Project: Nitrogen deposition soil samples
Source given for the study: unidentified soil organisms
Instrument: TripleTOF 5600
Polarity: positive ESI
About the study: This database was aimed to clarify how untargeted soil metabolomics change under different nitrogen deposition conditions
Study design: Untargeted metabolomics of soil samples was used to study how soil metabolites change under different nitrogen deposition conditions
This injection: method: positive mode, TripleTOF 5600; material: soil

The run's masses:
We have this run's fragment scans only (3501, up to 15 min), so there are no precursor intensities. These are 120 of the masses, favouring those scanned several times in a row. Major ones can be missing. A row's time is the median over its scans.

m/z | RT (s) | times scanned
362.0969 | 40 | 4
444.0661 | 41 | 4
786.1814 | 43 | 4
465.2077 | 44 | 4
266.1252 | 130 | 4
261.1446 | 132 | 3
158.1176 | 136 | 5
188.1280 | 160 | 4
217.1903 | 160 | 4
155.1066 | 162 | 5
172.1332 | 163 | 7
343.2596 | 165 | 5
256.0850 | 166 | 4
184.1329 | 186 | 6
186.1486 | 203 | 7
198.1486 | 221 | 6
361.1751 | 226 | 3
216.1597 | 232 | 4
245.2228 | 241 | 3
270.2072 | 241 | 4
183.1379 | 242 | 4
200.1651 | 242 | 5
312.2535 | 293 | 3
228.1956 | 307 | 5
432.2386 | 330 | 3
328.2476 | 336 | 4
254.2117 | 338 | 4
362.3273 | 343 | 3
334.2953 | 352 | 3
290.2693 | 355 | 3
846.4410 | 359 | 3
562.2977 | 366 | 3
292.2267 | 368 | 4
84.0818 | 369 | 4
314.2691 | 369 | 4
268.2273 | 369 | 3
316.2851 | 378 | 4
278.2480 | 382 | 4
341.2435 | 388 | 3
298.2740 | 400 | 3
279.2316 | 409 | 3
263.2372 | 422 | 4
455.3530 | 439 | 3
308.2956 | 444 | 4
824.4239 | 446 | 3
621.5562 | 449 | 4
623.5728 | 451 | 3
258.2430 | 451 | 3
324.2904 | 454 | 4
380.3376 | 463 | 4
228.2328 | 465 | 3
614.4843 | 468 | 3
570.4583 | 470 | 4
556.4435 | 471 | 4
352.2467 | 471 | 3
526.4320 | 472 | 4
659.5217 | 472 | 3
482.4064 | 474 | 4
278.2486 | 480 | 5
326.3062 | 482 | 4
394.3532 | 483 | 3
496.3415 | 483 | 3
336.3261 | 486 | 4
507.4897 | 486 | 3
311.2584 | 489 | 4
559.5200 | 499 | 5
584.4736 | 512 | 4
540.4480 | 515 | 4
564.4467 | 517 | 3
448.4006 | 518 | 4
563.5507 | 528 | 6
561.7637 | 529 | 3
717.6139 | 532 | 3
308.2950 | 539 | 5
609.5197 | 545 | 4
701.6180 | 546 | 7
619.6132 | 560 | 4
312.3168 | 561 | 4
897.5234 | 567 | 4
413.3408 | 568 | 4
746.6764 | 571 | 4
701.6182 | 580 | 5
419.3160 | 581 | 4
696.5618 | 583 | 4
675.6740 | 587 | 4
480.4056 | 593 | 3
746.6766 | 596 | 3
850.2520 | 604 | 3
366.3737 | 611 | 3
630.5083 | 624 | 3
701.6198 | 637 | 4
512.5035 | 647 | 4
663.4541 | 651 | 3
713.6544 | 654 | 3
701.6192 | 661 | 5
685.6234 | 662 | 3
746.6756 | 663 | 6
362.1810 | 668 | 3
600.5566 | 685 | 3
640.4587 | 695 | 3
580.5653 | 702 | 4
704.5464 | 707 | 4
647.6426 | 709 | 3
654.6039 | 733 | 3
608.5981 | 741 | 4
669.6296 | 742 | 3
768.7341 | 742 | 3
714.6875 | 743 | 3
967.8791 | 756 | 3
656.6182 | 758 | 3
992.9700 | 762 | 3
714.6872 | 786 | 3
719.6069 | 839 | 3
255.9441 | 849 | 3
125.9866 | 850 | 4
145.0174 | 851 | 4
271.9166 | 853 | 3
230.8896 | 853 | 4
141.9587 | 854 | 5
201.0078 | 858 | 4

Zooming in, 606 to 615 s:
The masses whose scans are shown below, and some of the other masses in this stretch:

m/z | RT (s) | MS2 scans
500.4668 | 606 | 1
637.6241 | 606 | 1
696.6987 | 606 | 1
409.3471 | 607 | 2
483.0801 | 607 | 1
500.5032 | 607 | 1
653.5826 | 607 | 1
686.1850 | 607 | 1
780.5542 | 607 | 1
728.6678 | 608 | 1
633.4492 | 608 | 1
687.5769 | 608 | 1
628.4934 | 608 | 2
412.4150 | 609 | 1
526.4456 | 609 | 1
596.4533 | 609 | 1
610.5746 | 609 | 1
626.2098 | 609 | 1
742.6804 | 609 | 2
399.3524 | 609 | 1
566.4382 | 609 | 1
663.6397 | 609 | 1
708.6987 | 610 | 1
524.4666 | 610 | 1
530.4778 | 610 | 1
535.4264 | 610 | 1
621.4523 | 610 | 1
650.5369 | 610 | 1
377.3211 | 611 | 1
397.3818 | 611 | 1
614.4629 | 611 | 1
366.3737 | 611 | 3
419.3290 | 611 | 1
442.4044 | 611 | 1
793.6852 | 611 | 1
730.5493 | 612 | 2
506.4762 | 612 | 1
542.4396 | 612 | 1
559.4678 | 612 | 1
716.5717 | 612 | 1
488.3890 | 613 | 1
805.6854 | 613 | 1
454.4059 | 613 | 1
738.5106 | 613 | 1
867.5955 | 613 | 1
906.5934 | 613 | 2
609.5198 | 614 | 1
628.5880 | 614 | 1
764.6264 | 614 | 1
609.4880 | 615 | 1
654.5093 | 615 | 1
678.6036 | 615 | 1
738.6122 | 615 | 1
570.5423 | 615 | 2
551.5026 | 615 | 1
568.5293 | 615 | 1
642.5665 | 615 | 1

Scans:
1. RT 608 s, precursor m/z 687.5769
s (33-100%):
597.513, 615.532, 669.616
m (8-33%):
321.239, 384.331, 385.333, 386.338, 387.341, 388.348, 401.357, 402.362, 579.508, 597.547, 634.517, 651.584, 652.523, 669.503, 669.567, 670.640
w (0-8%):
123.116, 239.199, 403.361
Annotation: Losses from the precursor: H2O to 669.567. Formula: undetermined. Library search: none.

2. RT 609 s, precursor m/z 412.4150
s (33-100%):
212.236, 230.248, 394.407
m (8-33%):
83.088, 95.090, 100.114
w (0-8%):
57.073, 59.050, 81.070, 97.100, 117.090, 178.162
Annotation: Ion formula probably C26H54NO2+. This spectrum alone may not be enough to confirm it. (p = 0.72).
Chance of each structure for C26H53NO2 [M+H]+: N-dodecyl-N-(2-hydroxyethyl)dodecanamide, CCCCCCCCCCCCN(CCO)C(=O)CCCCCCCCCCC, p=0.11 | CCCCCCCCCCCCNCCOC(=O)CCCCCCCCCCC (in silico), p=0.03 | none of these, p=0.86
Peak formulas, by exact mass: 394.407 C26H52NO+ | 230.248 C14H32NO+ | 81.070 C6H9+ | 59.050 C3H7O+

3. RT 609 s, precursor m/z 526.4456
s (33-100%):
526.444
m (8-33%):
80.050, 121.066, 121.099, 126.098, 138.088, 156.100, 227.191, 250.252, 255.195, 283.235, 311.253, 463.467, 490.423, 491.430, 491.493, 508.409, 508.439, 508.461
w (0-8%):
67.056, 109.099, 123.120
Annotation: Ion formula probably C31H60NO5+.

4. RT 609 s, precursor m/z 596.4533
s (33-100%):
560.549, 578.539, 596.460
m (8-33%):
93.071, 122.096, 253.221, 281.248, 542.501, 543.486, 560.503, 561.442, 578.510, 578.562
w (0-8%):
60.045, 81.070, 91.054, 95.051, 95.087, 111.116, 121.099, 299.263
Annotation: By mass alone: 93.071 C7H9+, 91.054 C7H7+, 60.045 C2H6NO+. Formula: undetermined. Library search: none.

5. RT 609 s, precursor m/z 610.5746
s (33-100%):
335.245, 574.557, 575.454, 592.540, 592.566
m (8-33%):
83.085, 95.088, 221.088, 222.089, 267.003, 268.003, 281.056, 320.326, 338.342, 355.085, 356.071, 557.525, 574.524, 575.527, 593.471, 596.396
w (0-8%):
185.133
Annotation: Ion formula probably C38H76NO4+.

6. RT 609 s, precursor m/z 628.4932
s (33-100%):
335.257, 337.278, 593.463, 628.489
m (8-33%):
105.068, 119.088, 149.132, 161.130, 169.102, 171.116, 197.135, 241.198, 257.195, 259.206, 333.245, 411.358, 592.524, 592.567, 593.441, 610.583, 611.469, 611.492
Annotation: Ion formula C39H66NO5+; adduct and structure open. (p = 1.00).
Peak formulas, by exact mass: 628.489 C39H66NO5+ precursor | 611.469 C39H63O5+ | 337.278 C24H35N+• | 335.257 C21H35O3+ | 333.245 C21H33O3+ | 259.206 C18H27O+ | 171.116 C13H15+ | 169.102 C13H13+ | 149.132 C11H17+

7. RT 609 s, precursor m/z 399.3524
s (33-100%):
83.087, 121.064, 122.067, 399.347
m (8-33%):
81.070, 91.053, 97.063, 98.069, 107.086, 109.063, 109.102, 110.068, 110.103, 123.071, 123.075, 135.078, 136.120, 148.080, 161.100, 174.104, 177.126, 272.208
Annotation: By mass alone: 109.102 C8H13+, 107.086 C8H11+, 83.087 C6H11+, 81.070 C6H9+. Formula: undetermined. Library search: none.

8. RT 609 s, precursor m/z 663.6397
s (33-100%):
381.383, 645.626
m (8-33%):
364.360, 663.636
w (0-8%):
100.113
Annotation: Ion formula probably C42H83N2O3+. (p = 0.76). Class: Fatty Acyls.
Peak formulas, by exact mass: 663.636 C42H83N2O3+ precursor | 645.626 C42H81N2O2+ | 381.383 C24H49N2O+ | 364.360 C24H46NO+ | 100.113 C6H14N+

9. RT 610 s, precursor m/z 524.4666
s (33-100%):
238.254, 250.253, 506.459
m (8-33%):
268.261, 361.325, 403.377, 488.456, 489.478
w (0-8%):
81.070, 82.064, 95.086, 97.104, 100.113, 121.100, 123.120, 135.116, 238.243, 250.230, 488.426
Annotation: Tentatively the lipid Cer 32:2;O3 (C32H61NO4, [M+H]+). (p = 0.53).
Peak formulas, by exact mass: 506.459 C32H60NO3+ | 403.377 C24H51O4+ | 250.253 C17H32N+ | 238.254 C16H32N+ | 95.086 C7H11+ | 82.064 C5H8N+ | 81.070 C6H9+

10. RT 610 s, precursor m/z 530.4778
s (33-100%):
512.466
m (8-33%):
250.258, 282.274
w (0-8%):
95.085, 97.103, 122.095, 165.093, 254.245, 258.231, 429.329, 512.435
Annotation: Ion formula probably C31H64NO5+. A better scan would help confirm this. (p = 0.77).
Peak formulas, by exact mass: 512.466 C31H62NO4+

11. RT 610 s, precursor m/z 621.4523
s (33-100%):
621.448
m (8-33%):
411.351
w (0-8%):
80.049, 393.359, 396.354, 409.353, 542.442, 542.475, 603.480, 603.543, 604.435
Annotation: Ion formula probably C38H62NaO5+. This ion alone may not settle the call.

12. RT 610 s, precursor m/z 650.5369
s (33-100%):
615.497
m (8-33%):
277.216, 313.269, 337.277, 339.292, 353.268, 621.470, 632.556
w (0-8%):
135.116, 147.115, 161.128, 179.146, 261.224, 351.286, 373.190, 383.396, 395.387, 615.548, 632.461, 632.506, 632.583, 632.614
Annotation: Ion formula C39H72NO6+; adduct and structure open. (p = 0.94). Class: Glycerolipids.
Peak formulas, by exact mass: 615.497 C39H67O5+ | 395.387 C26H51O2+ | 353.268 C21H37O4+ | 339.292 C21H39O3+ | 337.277 C24H35N+• | 277.216 C18H29O2+ | 135.116 C10H15+

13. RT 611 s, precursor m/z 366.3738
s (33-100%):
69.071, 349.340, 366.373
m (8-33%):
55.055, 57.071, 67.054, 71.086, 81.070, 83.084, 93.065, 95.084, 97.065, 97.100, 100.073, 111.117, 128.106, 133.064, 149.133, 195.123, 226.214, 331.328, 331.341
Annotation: Ion formula C24H48NO+; adduct and structure open.

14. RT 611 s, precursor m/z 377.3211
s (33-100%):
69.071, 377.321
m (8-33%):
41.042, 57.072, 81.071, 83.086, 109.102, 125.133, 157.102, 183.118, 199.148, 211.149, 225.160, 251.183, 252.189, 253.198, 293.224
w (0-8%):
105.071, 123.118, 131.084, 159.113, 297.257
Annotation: Ion formula C28H41+; adduct and structure open. A better scan would help confirm this.

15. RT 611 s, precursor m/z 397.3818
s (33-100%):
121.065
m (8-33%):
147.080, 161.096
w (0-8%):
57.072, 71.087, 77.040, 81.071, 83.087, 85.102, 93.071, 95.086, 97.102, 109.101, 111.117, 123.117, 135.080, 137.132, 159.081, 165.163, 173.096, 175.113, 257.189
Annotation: By mass alone: 109.101 C8H13+, 95.086 C7H11+, 81.071 C6H9+. Formula: undetermined. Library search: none.

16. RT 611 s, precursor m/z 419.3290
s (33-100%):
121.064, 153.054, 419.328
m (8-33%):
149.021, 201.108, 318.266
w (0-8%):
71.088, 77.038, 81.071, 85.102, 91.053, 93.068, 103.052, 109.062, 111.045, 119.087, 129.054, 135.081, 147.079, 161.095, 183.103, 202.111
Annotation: Ion formula probably C28H44NaO+. This ion alone may not settle the call.

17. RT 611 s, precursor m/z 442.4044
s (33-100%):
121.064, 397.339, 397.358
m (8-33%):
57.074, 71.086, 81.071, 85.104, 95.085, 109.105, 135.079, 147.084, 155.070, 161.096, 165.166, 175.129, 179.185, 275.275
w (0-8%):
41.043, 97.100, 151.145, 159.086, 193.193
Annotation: Ion formula probably C30H52NO+. Some main peaks are unassigned, so the spectrum may be mixed.

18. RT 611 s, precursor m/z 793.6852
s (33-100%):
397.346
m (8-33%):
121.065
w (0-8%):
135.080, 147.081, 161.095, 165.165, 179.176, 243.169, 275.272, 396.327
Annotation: Ion formula C56H89O2+; adduct and structure open. (p = 0.96).
Peak formulas, by exact mass: 397.346 C28H45O+ | 121.065 C8H9O+

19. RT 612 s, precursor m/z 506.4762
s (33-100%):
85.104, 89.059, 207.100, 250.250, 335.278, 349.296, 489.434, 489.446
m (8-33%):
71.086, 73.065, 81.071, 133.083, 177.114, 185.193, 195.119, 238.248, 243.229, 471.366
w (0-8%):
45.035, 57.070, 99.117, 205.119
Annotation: By mass alone: 99.117 C7H15+, 89.059 C4H9O2+, 71.086 C5H11+, 57.070 C4H9+, 45.035 C2H5O+. Often a marker: 89.059 (polyethylene glycol unit); isomers are possible. Formula: undetermined. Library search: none.

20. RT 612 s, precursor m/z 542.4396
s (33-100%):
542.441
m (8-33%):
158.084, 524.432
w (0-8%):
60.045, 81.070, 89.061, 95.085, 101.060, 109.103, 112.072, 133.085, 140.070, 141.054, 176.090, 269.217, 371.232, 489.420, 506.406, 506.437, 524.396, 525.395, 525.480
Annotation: Ion formula probably C31H60NO6+. (p = 0.57).
Peak formulas, by exact mass: 542.441 C31H60NO6+ precursor | 524.432 C31H58NO5+ | 489.420 C31H55NO3+• | 141.054 C7H9O3+ | 140.070 C7H10NO2+ | 101.060 C5H9O2+ | 95.085 C7H11+ | 81.070 C6H9+ | 60.045 C2H6NO+

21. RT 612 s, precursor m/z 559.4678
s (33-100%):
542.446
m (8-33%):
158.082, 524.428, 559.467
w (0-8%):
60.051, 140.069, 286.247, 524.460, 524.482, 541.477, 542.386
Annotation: Formula candidates: C31H63N2O6+ 0.27. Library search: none.

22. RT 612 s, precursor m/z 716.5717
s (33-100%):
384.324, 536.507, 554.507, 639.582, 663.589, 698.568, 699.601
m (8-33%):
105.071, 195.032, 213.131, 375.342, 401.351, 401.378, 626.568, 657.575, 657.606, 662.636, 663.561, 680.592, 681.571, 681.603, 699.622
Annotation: Losses from the precursor: HCl to 680.592, C6H12O6 to 536.507. By mass alone: 105.071 C8H9+. Formula: undetermined. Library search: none.

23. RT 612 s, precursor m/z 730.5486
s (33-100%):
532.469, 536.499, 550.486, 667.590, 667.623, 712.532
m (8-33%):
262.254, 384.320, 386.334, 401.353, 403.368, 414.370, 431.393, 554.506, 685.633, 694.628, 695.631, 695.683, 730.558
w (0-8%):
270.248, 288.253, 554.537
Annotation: Ion formula probably C40H76NO10+.

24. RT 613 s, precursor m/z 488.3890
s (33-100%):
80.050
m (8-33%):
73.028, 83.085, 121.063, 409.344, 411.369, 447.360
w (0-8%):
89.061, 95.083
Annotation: Ion formula probably C34H50NO+. A better scan would help confirm this. (p = 0.70).
Peak formulas, by exact mass: 447.360 C32H47O+ | 83.085 C6H11+ | 80.050 C5H6N+

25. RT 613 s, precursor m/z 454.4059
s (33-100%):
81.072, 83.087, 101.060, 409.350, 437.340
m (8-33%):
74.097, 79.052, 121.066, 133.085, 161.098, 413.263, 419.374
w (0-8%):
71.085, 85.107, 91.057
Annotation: Losses from the precursor: C2H7N to 409.350. By mass alone: 121.066 C8H9O+, 74.097 C4H12N+. Formula: undetermined. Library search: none.

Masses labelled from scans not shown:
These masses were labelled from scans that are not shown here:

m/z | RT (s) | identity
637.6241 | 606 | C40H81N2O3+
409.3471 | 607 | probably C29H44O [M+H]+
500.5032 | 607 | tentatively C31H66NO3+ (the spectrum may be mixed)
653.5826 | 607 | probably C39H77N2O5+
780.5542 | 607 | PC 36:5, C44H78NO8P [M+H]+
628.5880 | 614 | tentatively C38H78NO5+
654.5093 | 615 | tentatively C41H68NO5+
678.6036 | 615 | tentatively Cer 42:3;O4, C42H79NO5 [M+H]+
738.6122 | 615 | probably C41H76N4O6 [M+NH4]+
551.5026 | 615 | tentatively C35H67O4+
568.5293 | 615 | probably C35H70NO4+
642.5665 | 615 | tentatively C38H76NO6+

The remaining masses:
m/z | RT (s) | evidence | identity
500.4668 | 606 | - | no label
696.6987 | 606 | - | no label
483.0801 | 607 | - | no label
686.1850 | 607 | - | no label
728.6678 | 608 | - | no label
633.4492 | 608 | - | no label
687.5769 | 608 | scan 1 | no label
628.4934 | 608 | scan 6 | C39H66NO5+
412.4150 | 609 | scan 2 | tentatively C26H54NO2+
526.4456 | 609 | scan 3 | tentatively C31H60NO5+
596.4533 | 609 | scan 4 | no label
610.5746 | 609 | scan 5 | tentatively C38H76NO4+
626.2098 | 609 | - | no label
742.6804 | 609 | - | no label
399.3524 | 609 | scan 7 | no label
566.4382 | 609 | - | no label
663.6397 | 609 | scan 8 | tentatively C42H83N2O3+
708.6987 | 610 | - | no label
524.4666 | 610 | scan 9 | tentatively Cer 32:2;O3, C32H61NO4 [M+H]+
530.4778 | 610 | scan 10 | tentatively C31H64NO5+
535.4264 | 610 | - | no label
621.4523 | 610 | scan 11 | tentatively C38H62NaO5+
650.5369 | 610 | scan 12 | C39H72NO6+
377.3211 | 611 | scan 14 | probably C28H41+
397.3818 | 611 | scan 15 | no label
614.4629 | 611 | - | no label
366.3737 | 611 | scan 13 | probably C24H48NO+
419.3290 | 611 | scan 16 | tentatively C28H44NaO+
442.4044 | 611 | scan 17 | tentatively C30H52NO+ (the spectrum may be mixed)
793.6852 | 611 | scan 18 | C56H89O2+
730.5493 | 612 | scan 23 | tentatively C40H76NO10+
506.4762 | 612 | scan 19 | no label
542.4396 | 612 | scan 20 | tentatively C31H60NO6+
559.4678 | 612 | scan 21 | no label
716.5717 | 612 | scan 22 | no label
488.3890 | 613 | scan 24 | tentatively C34H50NO+
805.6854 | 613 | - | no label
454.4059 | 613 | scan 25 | no label
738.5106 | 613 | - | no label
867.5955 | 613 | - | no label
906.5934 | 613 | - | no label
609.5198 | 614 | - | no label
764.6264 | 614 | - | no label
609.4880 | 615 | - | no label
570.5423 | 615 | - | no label